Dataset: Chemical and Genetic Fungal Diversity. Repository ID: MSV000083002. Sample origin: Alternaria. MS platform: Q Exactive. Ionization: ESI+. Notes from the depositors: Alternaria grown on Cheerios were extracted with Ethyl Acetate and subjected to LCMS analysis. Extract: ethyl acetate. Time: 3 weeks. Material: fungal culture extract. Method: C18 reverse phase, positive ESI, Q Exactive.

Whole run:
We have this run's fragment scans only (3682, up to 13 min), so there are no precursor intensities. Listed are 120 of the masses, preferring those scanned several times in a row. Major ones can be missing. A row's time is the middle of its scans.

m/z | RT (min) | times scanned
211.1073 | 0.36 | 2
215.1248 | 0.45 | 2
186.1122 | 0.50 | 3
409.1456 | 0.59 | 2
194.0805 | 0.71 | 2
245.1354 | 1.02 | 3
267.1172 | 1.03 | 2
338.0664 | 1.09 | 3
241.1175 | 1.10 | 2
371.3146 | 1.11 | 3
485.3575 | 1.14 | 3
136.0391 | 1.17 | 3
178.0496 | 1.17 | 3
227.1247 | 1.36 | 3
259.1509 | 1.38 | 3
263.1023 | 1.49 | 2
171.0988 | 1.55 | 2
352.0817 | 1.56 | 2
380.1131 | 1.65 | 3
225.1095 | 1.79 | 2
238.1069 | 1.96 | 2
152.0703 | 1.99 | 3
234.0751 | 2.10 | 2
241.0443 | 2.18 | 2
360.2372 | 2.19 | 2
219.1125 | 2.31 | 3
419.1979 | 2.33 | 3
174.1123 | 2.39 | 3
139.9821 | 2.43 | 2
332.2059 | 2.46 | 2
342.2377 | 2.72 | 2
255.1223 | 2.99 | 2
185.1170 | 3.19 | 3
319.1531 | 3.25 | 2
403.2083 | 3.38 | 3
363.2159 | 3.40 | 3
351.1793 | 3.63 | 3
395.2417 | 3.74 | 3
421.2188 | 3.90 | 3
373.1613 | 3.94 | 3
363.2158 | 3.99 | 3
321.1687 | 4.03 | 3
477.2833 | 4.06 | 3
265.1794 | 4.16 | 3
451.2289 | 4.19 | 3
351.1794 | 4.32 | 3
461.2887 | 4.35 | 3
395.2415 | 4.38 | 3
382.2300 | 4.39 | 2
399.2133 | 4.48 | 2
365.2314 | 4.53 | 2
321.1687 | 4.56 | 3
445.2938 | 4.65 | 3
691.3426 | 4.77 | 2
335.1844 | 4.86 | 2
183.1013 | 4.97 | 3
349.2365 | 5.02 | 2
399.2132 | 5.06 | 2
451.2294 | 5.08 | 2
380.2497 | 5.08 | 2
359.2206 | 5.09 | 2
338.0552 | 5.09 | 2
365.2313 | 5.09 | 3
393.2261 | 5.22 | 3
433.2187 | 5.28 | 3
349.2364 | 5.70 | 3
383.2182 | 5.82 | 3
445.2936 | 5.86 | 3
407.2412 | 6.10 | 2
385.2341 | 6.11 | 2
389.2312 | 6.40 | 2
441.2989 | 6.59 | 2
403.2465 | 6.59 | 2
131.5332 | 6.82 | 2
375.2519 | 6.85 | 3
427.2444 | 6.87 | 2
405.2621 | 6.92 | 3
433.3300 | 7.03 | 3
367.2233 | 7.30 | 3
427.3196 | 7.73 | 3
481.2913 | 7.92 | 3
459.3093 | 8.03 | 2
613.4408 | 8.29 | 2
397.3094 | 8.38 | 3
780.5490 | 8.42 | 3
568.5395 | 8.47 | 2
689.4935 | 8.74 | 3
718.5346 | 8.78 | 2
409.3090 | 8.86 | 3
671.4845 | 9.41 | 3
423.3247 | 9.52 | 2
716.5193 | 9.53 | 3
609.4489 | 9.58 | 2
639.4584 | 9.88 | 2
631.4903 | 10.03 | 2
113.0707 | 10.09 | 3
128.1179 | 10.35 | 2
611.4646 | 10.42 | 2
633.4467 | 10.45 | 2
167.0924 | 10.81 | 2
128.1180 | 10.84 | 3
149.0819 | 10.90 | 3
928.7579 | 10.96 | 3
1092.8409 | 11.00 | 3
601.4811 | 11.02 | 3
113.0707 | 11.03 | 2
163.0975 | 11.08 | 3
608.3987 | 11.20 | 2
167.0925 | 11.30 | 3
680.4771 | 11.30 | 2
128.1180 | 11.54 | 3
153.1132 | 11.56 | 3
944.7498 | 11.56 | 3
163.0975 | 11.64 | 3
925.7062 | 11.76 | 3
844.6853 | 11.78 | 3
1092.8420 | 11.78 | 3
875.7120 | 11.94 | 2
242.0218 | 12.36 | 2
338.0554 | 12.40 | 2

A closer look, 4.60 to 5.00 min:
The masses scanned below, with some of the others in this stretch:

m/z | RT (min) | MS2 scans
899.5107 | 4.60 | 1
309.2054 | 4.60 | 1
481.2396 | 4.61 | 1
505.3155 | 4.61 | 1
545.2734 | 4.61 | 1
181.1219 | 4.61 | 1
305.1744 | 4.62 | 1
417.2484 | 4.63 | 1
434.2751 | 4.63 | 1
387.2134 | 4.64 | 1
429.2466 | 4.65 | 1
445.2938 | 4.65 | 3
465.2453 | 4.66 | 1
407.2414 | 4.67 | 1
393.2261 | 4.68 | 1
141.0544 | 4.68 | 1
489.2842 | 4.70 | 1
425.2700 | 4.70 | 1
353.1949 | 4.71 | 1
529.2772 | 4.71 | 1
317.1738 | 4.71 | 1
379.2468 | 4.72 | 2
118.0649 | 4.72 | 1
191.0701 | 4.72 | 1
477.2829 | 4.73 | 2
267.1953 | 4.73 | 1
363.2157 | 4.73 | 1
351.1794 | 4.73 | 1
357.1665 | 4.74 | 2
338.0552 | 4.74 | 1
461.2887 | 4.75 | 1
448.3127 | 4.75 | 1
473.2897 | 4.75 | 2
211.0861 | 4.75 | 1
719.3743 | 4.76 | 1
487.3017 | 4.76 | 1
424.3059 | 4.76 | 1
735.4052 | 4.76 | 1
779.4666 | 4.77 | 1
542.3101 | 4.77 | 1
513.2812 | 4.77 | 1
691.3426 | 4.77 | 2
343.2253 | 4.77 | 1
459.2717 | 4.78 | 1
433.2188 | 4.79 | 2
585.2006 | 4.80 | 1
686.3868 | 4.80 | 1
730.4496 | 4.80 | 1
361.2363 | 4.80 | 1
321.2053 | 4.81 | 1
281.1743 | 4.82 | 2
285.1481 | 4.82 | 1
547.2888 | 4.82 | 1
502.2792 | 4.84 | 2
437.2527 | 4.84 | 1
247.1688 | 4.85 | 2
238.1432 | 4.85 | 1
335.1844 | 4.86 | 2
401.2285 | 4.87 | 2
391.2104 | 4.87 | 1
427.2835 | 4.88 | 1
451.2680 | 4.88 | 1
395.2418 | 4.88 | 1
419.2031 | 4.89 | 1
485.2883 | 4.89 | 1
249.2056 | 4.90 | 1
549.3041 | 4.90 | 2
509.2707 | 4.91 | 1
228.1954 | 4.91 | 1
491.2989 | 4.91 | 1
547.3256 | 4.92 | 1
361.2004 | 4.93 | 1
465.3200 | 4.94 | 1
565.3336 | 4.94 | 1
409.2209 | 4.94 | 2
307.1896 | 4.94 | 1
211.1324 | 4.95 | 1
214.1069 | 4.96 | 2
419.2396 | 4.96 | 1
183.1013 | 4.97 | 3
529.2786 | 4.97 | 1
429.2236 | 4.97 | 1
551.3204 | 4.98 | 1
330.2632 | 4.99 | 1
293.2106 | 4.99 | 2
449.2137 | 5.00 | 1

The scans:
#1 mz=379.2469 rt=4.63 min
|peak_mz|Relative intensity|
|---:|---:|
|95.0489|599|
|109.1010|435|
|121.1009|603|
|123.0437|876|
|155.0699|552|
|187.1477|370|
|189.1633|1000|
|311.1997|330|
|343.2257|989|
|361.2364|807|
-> Composition C22H35O5+; not identified further.
Peak formulas, by exact mass: 95.0489 C6H7O+ | 109.1010 C8H13+ | 123.0437 C7H7O2+ | 155.0699 C8H11O3+ | 187.1477 C14H19+ | 189.1633 C14H21+ | 311.1997 C21H27O2+ | 343.2257 C22H31O3+ (loss of 2 H2O) | 361.2364 C22H33O4+ (loss of H2O)

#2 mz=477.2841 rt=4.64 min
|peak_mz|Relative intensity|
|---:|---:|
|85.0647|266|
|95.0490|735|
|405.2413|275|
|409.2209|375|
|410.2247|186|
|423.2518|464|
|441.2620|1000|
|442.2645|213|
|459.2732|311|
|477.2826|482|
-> Composition C27H41O7+; not identified further.
Peak formulas, by exact mass: 85.0647 C5H9O+ | 95.0490 C6H7O+ | 405.2413 C27H33O3+ | 409.2209 C22H33O7+ (loss of C5H8) | 423.2518 C27H35O4+ (loss of 3 H2O) | 441.2620 C27H37O5+ (loss of 2 H2O) | 459.2732 C27H39O6+ (loss of H2O) | 477.2826 C27H41O7+ (precursor)

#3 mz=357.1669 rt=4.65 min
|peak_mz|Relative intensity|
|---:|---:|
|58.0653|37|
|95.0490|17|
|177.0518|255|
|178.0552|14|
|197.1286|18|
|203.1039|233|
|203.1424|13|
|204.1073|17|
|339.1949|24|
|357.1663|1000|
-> C19H26NaO5+; most likely C19H26O5 as [M+Na]+. No structure assigned.
Peak formulas, by exact mass: 95.0490 C6H7O+ | 177.0518 C8H10NaO3+ | 203.1039 C11H16NaO2+ | 203.1424 C14H19O+ | 357.1663 C19H26NaO5+ (precursor)

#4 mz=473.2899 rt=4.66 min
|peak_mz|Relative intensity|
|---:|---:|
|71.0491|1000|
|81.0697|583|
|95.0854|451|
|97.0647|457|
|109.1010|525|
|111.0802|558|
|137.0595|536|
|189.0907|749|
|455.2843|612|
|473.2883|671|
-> Composition C28H41O6+; not identified further.
Peak formulas, by exact mass: 71.0491 C4H7O+ | 81.0697 C6H9+ | 95.0854 C7H11+ | 97.0647 C6H9O+ | 109.1010 C8H13+ | 111.0802 C7H11O+ | 137.0595 C8H9O2+ | 189.0907 C12H13O2+ | 473.2883 C28H41O6+ (precursor)

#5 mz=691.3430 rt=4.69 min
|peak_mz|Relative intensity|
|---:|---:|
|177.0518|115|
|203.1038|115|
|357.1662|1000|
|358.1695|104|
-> Comes out with scan 3, and together they fit one molecule, C19H26O5, as [M+Na]+ there and [2M+Na]+ here. That would make the ion C38H52NaO10+.
Peak formulas, by exact mass: 177.0518 C8H10NaO3+ | 203.1038 C11H16NaO2+ | 357.1662 C19H26NaO5+

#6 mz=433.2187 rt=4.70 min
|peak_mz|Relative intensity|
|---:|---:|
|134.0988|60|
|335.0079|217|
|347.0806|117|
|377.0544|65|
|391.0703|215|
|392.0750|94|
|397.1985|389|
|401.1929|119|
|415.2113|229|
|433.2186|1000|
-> Tentative composition C22H34NaO7+. Another ion of the same compound would help confirm this.

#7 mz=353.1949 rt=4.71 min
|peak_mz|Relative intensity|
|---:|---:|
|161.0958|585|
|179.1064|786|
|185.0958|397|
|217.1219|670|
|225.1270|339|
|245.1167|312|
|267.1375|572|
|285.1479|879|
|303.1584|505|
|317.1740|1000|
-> C19H29O6+; most likely C19H28O6 as [M+H]+. No structure assigned.
Peak formulas, by exact mass: 161.0958 C11H13O+ | 179.1064 C11H15O2+ | 185.0958 C13H13O+ | 217.1219 C14H17O2+ | 225.1270 C16H17O+ | 267.1375 C18H19O2+ | 285.1479 C18H21O3+ | 303.1584 C18H23O4+ | 317.1740 C19H25O4+ (loss of 2 H2O)

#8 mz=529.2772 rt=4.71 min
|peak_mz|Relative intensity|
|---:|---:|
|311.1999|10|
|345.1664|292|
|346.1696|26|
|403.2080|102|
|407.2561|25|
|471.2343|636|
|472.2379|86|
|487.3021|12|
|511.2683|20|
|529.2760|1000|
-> C28H42NaO8+; most likely C28H42O8 as [M+Na]+. No structure assigned.
Peak formulas, by exact mass: 345.1664 C18H26NaO5+ | 403.2080 C21H32NaO6+ | 471.2343 C25H36NaO7+ (loss of C3H6O) | 529.2760 C28H42NaO8+ (precursor)

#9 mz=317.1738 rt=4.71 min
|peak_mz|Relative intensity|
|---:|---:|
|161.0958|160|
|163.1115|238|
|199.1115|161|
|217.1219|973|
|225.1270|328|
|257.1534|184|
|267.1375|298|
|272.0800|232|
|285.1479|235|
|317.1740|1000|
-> Comes out with scan 7, and the two masses fit one molecule, C19H28O6, as [M+H]+ there and [M+H-2H2O]+ here. So this ion is probably C19H25O4+.
Peak formulas, by exact mass: 161.0958 C11H13O+ | 163.1115 C11H15O+ | 199.1115 C14H15O+ | 217.1219 C14H17O2+ | 225.1270 C16H17O+ (loss of C3H8O3) | 257.1534 C17H21O2+ (loss of C2H4O2) | 267.1375 C18H19O2+ | 285.1479 C18H21O3+ (loss of CH4O) | 317.1740 C19H25O4+ (precursor)

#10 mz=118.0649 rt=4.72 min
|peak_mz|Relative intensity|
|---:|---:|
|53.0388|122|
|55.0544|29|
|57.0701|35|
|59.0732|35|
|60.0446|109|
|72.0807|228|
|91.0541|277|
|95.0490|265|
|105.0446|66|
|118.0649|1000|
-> Tentative composition C8H8N+.

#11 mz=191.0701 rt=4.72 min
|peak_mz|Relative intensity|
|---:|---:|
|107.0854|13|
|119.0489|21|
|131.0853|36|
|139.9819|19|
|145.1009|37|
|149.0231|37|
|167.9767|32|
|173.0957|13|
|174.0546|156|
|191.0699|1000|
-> Probably not a sample metabolite as such: calcium adduct ion, CaC5H15N2O3+.

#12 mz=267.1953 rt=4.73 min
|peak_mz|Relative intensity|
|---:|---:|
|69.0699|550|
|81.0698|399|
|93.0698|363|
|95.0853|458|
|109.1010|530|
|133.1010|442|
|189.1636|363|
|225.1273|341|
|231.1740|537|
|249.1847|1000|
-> Composition C16H27O3+; not identified further.
Peak formulas, by exact mass: 69.0699 C5H9+ | 81.0698 C6H9+ | 93.0698 C7H9+ | 95.0853 C7H11+ | 109.1010 C8H13+ | 189.1636 C14H21+ (loss of C2H6O3) | 231.1740 C16H23O+ (loss of 2 H2O) | 249.1847 C16H25O2+ (loss of H2O)

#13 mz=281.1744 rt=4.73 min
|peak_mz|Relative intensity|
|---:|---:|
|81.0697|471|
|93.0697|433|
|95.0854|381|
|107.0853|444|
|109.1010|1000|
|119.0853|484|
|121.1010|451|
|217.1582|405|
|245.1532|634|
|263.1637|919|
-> C16H25O4+; most likely C16H24O4 as [M+H]+. No structure assigned.
Peak formulas, by exact mass: 81.0697 C6H9+ | 93.0697 C7H9+ | 95.0854 C7H11+ | 107.0853 C8H11+ | 109.1010 C8H13+ | 119.0853 C9H11+ | 217.1582 C15H21O+ (loss of CH2O2 + H2O) | 245.1532 C16H21O2+ (loss of 2 H2O) | 263.1637 C16H23O3+ (loss of H2O)
Structure candidates for C16H24O4 [M+H]+, most likely first: CC1CCCC=CC2CC(O)CC2C(O)C=CC(=O)O1, p=0.13 | CC1CCC2C(C)C(=O)OC3CC4(C)CCC1C32OO4, p=0.08 | CC1CCC2C(C)C(=O)CC3OC4(C)CCC1C32OO4, p=0.05 | CC1CCC2C(C)C(=O)CC3OC4(C)OC32C1CC4O, p=0.04 | none of these, p=0.70

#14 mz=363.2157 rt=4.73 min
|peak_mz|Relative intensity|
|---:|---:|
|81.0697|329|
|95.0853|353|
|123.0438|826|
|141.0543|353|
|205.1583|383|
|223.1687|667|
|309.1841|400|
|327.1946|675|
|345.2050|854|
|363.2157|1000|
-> C21H31O5+; most likely C21H30O5 as [M+H]+. No structure assigned.
Peak formulas, by exact mass: 81.0697 C6H9+ | 95.0853 C7H11+ | 123.0438 C7H7O2+ | 141.0543 C7H9O3+ | 205.1583 C14H21O+ | 223.1687 C14H23O2+ | 309.1841 C21H25O2+ (loss of 3 H2O) | 327.1946 C21H27O3+ (loss of 2 H2O) | 345.2050 C21H29O4+ (loss of H2O) | 363.2157 C21H31O5+ (precursor)
Structure candidates for C21H30O5 [M+H]+, most likely first: Tricycloalternarene K, CC(CCCC(C)C1=CCC2(C)OC3=C(CC12)C(=O)CCC3O)C(=O)O, p=0.08 | CC(CCCC(C)C1=CCC2(C)OC3=C(CC12)C(=O)C(O)CC3)C(=O)O, p=0.04 | CC(C=O)=CCCC(C)C1=CCC(C)(O)C1CC1=C(O)CCC(O)C1=O, p=0.03 | none of these, p=0.85

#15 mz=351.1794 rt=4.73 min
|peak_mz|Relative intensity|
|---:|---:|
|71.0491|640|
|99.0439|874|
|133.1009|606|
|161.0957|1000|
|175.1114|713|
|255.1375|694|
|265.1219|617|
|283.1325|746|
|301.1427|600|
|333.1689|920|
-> Composition C19H27O6+; not identified further.
Peak formulas, by exact mass: 71.0491 C4H7O+ | 99.0439 C5H7O2+ | 161.0957 C11H13O+ | 175.1114 C12H15O+ | 255.1375 C17H19O2+ | 265.1219 C18H17O2+ | 283.1325 C18H19O3+ | 301.1427 C18H21O4+ | 333.1689 C19H25O5+ (loss of H2O)

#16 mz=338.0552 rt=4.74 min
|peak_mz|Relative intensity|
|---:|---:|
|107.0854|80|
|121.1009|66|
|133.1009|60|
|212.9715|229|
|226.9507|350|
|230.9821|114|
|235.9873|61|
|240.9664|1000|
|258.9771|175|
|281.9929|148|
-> Likely inorganic or metal-containing ion.

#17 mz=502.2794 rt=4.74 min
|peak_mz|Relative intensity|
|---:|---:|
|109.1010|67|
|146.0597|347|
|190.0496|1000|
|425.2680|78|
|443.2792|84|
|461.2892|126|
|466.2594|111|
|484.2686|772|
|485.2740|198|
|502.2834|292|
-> Composition C28H40NO7+; not identified further.
Peak formulas, by exact mass: 109.1010 C8H13+ | 146.0597 C9H8NO+ | 190.0496 C10H8NO3+ | 425.2680 C27H37O4+ (loss of CH3NO3) | 443.2792 C27H39O5+ (loss of CHNO2) | 466.2594 C28H36NO5+ (loss of 2 H2O) | 484.2686 C28H38NO6+ (loss of H2O) | 502.2834 C28H40NO7+ (precursor)

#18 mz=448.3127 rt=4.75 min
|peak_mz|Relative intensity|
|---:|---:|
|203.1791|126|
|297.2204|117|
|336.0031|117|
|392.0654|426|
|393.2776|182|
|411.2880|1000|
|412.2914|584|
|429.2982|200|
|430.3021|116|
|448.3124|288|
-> Tentative composition C27H43O5+. The selected precursor is its M+1 isotope peak.

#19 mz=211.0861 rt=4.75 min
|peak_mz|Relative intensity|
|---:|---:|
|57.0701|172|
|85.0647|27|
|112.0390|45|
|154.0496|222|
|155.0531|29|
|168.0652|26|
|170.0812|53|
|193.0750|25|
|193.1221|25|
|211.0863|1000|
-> Tentative composition C13H11N2O+. This spectrum alone may not be enough to confirm it.

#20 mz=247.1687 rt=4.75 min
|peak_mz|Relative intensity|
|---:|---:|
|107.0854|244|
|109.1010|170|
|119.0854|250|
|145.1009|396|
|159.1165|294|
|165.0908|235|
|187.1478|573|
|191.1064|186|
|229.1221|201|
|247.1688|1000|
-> Composition C16H23O2+; not identified further.
Peak formulas, by exact mass: 107.0854 C8H11+ | 109.1010 C8H13+ | 119.0854 C9H11+ | 145.1009 C11H13+ | 159.1165 C12H15+ (loss of C4H8O2) | 165.0908 C10H13O2+ (loss of C6H10) | 187.1478 C14H19+ (loss of C2H4O2) | 191.1064 C12H15O2+ (loss of C4H8) | 247.1688 C16H23O2+ (precursor)

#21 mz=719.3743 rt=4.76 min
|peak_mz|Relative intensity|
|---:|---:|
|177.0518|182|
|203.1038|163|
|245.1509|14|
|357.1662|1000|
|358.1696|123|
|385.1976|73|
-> Formula candidates: C40H56NaO10+, score 0.57. Top candidate: [M+Na]+ of C40H56O10. If C40H56NaO10+: assigned product ions: 385.1976 C21H30NaO5+, 357.1662 C19H26NaO5+, 203.1038 C11H16NaO2+, 177.0518 C8H10NaO3+. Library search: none.

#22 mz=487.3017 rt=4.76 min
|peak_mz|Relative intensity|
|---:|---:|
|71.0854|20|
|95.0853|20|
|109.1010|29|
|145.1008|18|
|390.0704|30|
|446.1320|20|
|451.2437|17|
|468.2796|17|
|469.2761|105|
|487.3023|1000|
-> C27H44NaO6+; most likely C27H44O6 as [M+Na]+. No structure assigned. A better scan would help confirm this.
Peak formulas, by exact mass: 71.0854 C5H11+ | 95.0853 C7H11+ | 109.1010 C8H13+ | 145.1008 C11H13+ | 487.3023 C27H44NaO6+ (precursor)

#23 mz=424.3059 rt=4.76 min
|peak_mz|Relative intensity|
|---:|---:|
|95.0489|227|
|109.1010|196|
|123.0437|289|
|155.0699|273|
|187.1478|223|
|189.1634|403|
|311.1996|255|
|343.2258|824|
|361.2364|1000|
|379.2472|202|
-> C24H42NO5+; most likely C24H38O5 as [M+NH4]+. No structure assigned. Likely class: Prenol lipids.
Peak formulas, by exact mass: 95.0489 C6H7O+ | 109.1010 C8H13+ | 123.0437 C7H7O2+ | 155.0699 C8H11O3+ | 187.1478 C14H19+ | 189.1634 C14H21+ | 311.1996 C21H27O2+ | 343.2258 C22H31O3+ | 361.2364 C22H33O4+ | 379.2472 C22H35O5+ (loss of C2H7N)

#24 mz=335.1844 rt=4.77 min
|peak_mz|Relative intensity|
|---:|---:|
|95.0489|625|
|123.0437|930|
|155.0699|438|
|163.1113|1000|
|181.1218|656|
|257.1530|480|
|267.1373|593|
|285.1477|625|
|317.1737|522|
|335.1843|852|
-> Composition C19H27O5+; not identified further.
Peak formulas, by exact mass: 95.0489 C6H7O+ | 123.0437 C7H7O2+ | 155.0699 C8H11O3+ | 163.1113 C11H15O+ | 181.1218 C11H17O2+ | 257.1530 C17H21O2+ (loss of C2H6O3) | 267.1373 C18H19O2+ | 285.1477 C18H21O3+ | 317.1737 C19H25O4+ (loss of H2O) | 335.1843 C19H27O5+ (precursor)

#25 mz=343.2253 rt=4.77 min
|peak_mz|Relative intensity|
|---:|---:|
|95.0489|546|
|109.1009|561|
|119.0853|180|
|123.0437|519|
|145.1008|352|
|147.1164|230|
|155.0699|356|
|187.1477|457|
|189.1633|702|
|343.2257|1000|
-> Composition C22H31O3+; not identified further. Possibly formed in the source.
Peak formulas, by exact mass: 95.0489 C6H7O+ | 109.1009 C8H13+ | 119.0853 C9H11+ | 123.0437 C7H7O2+ | 145.1008 C11H13+ | 155.0699 C8H11O3+ | 187.1477 C14H19+ | 189.1633 C14H21+ | 343.2257 C22H31O3+ (precursor)

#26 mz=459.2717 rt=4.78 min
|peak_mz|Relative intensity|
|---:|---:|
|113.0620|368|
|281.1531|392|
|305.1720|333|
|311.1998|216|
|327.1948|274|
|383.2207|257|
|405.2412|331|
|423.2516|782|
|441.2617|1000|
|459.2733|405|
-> Composition C27H39O6+; not identified further.
Peak formulas, by exact mass: 281.1531 C19H21O2+ | 311.1998 C21H27O2+ | 327.1948 C21H27O3+ | 383.2207 C24H31O4+ (loss of C3H8O2) | 405.2412 C27H33O3+ (loss of 3 H2O) | 423.2516 C27H35O4+ (loss of 2 H2O) | 441.2617 C27H37O5+ (loss of H2O) | 459.2733 C27H39O6+ (precursor)

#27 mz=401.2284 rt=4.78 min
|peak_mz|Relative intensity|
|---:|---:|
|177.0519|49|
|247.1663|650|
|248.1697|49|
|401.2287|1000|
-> C22H34NaO5+; most likely C22H34O5 as [M+Na]+. No structure assigned.
Peak formulas, by exact mass: 177.0519 C8H10NaO3+ | 247.1663 C14H24NaO2+ | 401.2287 C22H34NaO5+ (precursor)
Structure candidates for C22H34O5 [M+Na]+, most likely first: Tricycloalternarene 7b, COC1CCC2=C(CC3C(C(C)CCC(O)C(C)(C)O)=CCC3(C)O2)C1=O, p=0.09 | Tricycloalternarene 7a, COC1CCC(=O)C2=C1OC1(C)CC=C(C(C)CCC(O)C(C)(C)O)C1C2, p=0.07 | none of these, p=0.84

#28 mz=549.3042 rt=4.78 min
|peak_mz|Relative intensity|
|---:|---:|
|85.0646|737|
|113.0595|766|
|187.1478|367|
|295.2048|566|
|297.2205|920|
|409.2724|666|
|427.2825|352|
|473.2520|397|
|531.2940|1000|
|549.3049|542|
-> Composition C30H45O9+; not identified further. Likely class: Steroids and steroid derivatives.
Peak formulas, by exact mass: 85.0646 C5H9O+ | 113.0595 C6H9O2+ | 187.1478 C14H19+ | 295.2048 C21H27O+ | 297.2205 C21H29O+ | 409.2724 C27H37O3+ | 427.2825 C27H39O4+ | 473.2520 C27H37O7+ (loss of C3H8O2) | 531.2940 C30H43O8+ (loss of H2O) | 549.3049 C30H45O9+ (precursor)

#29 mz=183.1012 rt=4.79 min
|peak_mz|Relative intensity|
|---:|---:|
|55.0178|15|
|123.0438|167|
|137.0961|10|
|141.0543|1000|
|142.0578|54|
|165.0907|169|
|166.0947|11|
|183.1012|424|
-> C10H15O3+; most likely C10H14O3 as [M+H]+. No structure assigned.
Peak formulas, by exact mass: 123.0438 C7H7O2+ (loss of C3H8O) | 141.0543 C7H9O3+ (loss of C3H6) | 165.0907 C10H13O2+ (loss of H2O) | 183.1012 C10H15O3+ (precursor)
Structure candidates for C10H14O3 [M+H]+, most likely first: CC1CCC2=C(CC(O)CC2=O)O1 (in silico), p=0.06 | CC1CCC2=C(O1)C(O)CCC2=O (in silico), p=0.06 | CC(C)C1CC2=C(OCCO2)C1=O, p=0.03 | Phomopone A, CC1CCC2=C(CCC(O)C2=O)O1, p=0.03 | CC1CC(O)C2=C(CCCC2=O)O1 (in silico), p=0.03 | none of these, p=0.79

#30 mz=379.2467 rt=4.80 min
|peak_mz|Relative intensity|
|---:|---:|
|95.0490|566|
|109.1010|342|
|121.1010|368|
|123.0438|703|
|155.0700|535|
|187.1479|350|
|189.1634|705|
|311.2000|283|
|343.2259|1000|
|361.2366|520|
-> Composition C22H35O5+; not identified further. Likely class: Prenol lipids.
Peak formulas, by exact mass: 95.0490 C6H7O+ | 109.1010 C8H13+ | 123.0438 C7H7O2+ | 155.0700 C8H11O3+ | 187.1479 C14H19+ | 189.1634 C14H21+ | 311.2000 C21H27O2+ | 343.2259 C22H31O3+ (loss of 2 H2O) | 361.2366 C22H33O4+ (loss of H2O)

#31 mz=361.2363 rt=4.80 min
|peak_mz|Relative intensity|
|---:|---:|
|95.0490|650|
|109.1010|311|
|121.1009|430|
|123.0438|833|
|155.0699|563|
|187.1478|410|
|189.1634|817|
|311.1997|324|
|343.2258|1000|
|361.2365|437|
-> Composition C22H33O4+; not identified further. Possibly formed in the source.
Peak formulas, by exact mass: 95.0490 C6H7O+ | 109.1010 C8H13+ | 123.0438 C7H7O2+ | 155.0699 C8H11O3+ | 187.1478 C14H19+ | 189.1634 C14H21+ | 311.1997 C21H27O2+ | 343.2258 C22H31O3+ (loss of H2O) | 361.2365 C22H33O4+ (precursor)

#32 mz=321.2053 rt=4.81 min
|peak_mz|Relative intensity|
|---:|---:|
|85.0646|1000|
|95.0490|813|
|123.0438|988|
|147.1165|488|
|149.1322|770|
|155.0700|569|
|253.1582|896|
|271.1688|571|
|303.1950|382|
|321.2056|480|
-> Composition C19H29O4+; not identified further.
Peak formulas, by exact mass: 85.0646 C5H9O+ | 95.0490 C6H7O+ | 123.0438 C7H7O2+ | 149.1322 C11H17+ | 155.0700 C8H11O3+ | 253.1582 C18H21O+ | 271.1688 C18H23O2+ | 303.1950 C19H27O3+ (loss of H2O) | 321.2056 C19H29O4+ (precursor)

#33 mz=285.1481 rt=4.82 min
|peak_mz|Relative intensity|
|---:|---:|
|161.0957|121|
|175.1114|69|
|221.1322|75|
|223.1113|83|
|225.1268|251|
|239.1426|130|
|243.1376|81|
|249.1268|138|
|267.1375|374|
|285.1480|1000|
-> Composition C18H21O3+; not identified further.
Peak formulas, by exact mass: 161.0957 C11H13O+ | 175.1114 C12H15O+ | 221.1322 C17H17+ (loss of CH2O2 + H2O) | 223.1113 C16H15O+ (loss of C2H6O2) | 225.1268 C16H17O+ (loss of C2H4O2) | 239.1426 C17H19O+ (loss of CH2O2) | 243.1376 C16H19O2+ (loss of C2H2O) | 249.1268 C18H17O+ (loss of 2 H2O) | 267.1375 C18H19O2+ (loss of H2O) | 285.1480 C18H21O3+ (precursor)

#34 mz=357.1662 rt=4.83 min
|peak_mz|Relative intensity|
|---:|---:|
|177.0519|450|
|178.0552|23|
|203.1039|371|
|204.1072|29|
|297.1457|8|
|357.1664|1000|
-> C19H26NaO5+; most likely C19H26O5 as [M+Na]+. No structure assigned.
Peak formulas, by exact mass: 177.0519 C8H10NaO3+ | 203.1039 C11H16NaO2+ | 357.1664 C19H26NaO5+ (precursor)

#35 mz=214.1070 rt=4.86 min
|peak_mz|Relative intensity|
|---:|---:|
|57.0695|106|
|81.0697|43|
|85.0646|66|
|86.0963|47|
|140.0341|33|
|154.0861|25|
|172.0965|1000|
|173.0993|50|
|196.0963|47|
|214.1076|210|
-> Composition C10H16NO4+; not identified further.
Peak formulas, by exact mass: 57.0695 C4H9+ | 81.0697 C6H9+ | 85.0646 C5H9O+ | 86.0963 C5H12N+ | 172.0965 C8H14NO3+ (loss of C2H2O) | 196.0963 C10H14NO3+ (loss of H2O) | 214.1076 C10H16NO4+ (precursor)

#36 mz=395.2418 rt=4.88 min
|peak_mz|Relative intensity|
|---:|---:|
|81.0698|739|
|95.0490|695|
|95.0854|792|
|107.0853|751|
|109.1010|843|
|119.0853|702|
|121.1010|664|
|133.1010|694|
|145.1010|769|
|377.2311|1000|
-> Composition C22H35O6+; not identified further.
Peak formulas, by exact mass: 81.0698 C6H9+ | 95.0490 C6H7O+ | 95.0854 C7H11+ | 107.0853 C8H11+ | 109.1010 C8H13+ | 119.0853 C9H11+ | 145.1010 C11H13+ | 377.2311 C22H33O5+ (loss of H2O)

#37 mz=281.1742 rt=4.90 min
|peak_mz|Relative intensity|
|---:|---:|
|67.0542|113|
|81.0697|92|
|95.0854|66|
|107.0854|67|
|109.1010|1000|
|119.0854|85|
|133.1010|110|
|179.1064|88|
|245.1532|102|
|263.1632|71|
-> Composition C16H25O4+; not identified further.
Peak formulas, by exact mass: 67.0542 C5H7+ | 81.0697 C6H9+ | 95.0854 C7H11+ | 107.0854 C8H11+ | 109.1010 C8H13+ | 119.0854 C9H11+ | 179.1064 C11H15O2+ | 245.1532 C16H21O2+ (loss of 2 H2O) | 263.1632 C16H23O3+ (loss of H2O)

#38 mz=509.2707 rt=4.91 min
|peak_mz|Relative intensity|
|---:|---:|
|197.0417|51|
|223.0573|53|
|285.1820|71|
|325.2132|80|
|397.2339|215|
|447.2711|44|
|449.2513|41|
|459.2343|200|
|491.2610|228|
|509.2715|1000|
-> C25H42NaO9+; most likely C25H42O9 as [M+Na]+. No structure assigned.
Peak formulas, by exact mass: 197.0417 C7H10NaO5+ | 223.0573 C9H12NaO5+ | 285.1820 C17H26NaO2+ | 325.2132 C20H30NaO2+ | 447.2711 C24H40NaO6+ (loss of CH2O3) | 449.2513 C23H38NaO7+ (loss of C2H4O2) | 491.2610 C25H40NaO8+ (loss of H2O) | 509.2715 C25H42NaO9+ (precursor)

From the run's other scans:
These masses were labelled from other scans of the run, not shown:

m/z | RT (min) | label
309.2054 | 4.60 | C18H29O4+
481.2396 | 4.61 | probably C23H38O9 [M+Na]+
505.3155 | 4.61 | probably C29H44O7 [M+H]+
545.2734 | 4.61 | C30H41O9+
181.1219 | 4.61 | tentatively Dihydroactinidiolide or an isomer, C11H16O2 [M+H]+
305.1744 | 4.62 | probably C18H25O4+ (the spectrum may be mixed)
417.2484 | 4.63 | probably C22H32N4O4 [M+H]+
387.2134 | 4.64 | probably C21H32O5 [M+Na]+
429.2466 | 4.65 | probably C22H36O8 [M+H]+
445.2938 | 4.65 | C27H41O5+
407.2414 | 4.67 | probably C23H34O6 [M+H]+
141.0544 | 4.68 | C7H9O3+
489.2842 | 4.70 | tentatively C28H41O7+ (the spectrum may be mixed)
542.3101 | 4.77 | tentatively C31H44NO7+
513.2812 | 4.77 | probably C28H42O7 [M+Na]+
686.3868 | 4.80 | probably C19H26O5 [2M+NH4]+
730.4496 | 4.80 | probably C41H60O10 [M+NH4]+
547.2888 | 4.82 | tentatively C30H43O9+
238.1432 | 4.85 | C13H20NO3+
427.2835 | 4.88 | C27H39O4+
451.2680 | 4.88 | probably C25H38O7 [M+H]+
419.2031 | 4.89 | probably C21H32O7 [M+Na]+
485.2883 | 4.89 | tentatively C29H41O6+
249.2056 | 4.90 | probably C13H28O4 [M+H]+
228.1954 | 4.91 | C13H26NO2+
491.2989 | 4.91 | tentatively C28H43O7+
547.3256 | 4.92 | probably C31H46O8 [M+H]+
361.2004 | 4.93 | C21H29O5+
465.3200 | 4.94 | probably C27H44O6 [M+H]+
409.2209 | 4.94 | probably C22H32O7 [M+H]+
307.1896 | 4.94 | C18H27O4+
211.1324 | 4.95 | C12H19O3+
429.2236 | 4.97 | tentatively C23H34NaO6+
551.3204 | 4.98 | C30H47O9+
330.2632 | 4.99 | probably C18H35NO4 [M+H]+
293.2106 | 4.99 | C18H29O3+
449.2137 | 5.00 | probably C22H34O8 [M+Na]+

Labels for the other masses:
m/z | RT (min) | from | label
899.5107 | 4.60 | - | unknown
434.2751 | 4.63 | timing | probably [M+NH4]+ of the molecule that gives 417.2484 (C22H32N4O4)
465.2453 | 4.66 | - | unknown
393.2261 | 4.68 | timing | probably [M+H-2H2O]+ of the molecule that gives 429.2466 (C22H36O8)
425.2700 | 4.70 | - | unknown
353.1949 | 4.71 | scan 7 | probably C19H28O6 [M+H]+
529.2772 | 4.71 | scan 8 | probably C28H42O8 [M+Na]+
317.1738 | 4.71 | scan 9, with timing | probably [M+H-2H2O]+ of the molecule that gives 353.1949 (C19H28O6)
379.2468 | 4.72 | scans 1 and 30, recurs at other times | C22H35O5+ (perhaps background, or a peak's tail)
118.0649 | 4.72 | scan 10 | tentatively C8H8N+
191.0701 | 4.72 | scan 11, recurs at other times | probably a calcium adduct ion (perhaps background, or a peak's tail)
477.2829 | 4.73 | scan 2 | C27H41O7+
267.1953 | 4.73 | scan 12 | C16H27O3+
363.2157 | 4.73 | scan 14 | probably C21H30O5 [M+H]+
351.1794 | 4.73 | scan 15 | C19H27O6+
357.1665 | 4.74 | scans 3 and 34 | probably C19H26O5 [M+Na]+
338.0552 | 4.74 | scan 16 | probably an inorganic or metal-containing ion
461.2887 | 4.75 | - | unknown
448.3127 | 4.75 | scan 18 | perhaps an isotope peak of C27H43O5+
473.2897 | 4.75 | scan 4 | C28H41O6+
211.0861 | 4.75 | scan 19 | tentatively C13H11N2O+
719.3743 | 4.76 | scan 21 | unknown
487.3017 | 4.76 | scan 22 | probably C27H44O6 [M+Na]+
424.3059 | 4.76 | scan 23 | probably C24H38O5 [M+NH4]+
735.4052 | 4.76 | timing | probably [M+Na]+ of the molecule that gives 730.4496 (C41H60O10)
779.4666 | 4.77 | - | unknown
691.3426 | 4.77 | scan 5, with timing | probably [2M+Na]+ of the molecule that gives 357.1665 (C19H26O5)
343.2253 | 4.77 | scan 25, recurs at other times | C22H31O3+ (perhaps background, or a peak's tail)
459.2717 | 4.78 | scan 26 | C27H39O6+
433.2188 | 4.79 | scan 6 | tentatively C22H34NaO7+
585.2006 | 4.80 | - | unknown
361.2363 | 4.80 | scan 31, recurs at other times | C22H33O4+ (perhaps background, or a peak's tail)
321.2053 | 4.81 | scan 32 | C19H29O4+
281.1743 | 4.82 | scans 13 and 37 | probably C16H24O4 [M+H]+
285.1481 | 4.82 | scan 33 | C18H21O3+
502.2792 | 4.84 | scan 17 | C28H40NO7+
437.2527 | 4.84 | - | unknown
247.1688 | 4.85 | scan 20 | C16H23O2+
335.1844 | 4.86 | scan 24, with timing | probably [M+H]+ of the molecule that gives 686.3868 (C19H26O5)
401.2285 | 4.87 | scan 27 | probably C22H34O5 [M+Na]+
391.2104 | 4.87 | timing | probably [M+H-H2O]+ of the molecule that gives 409.2209 (C22H32O7)
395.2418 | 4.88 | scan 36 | C22H35O6+
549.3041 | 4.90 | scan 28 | C30H45O9+
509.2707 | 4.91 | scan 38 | probably C25H42O9 [M+Na]+
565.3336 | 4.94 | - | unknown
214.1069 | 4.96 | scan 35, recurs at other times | C10H16NO4+ (perhaps background, or a peak's tail)
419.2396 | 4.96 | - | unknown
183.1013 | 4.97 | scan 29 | probably C10H14O3 [M+H]+
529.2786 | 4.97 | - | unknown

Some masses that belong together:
- At 4.63 min, 2 masses probably come from one molecule, C22H32N4O4: 417.2484 [M+H]+ and 434.2751 [M+NH4]+.
- At 4.65 min, 2 masses probably come from one molecule, C22H36O8: 429.2466 [M+H]+ and 393.2261 [M+H-2H2O]+.
- At 4.71 min, 2 masses probably come from one molecule, C19H28O6: 353.1949 [M+H]+ and 317.1738 [M+H-2H2O]+.
- At 4.74 min, 2 masses probably come from one molecule, C19H26O5: 357.1665 [M+Na]+ and 691.3426 [2M+Na]+.
- At 4.80 min, 2 masses probably come from one molecule, C19H26O5: 686.3868 [2M+NH4]+ and 335.1844 [M+H]+.
- At 4.80 min, 2 masses probably come from one molecule, C41H60O10: 730.4496 [M+NH4]+ and 735.4052 [M+Na]+.
- At 4.94 min, 2 masses probably come from one molecule, C22H32O7: 409.2209 [M+H]+ and 391.2104 [M+H-H2O]+.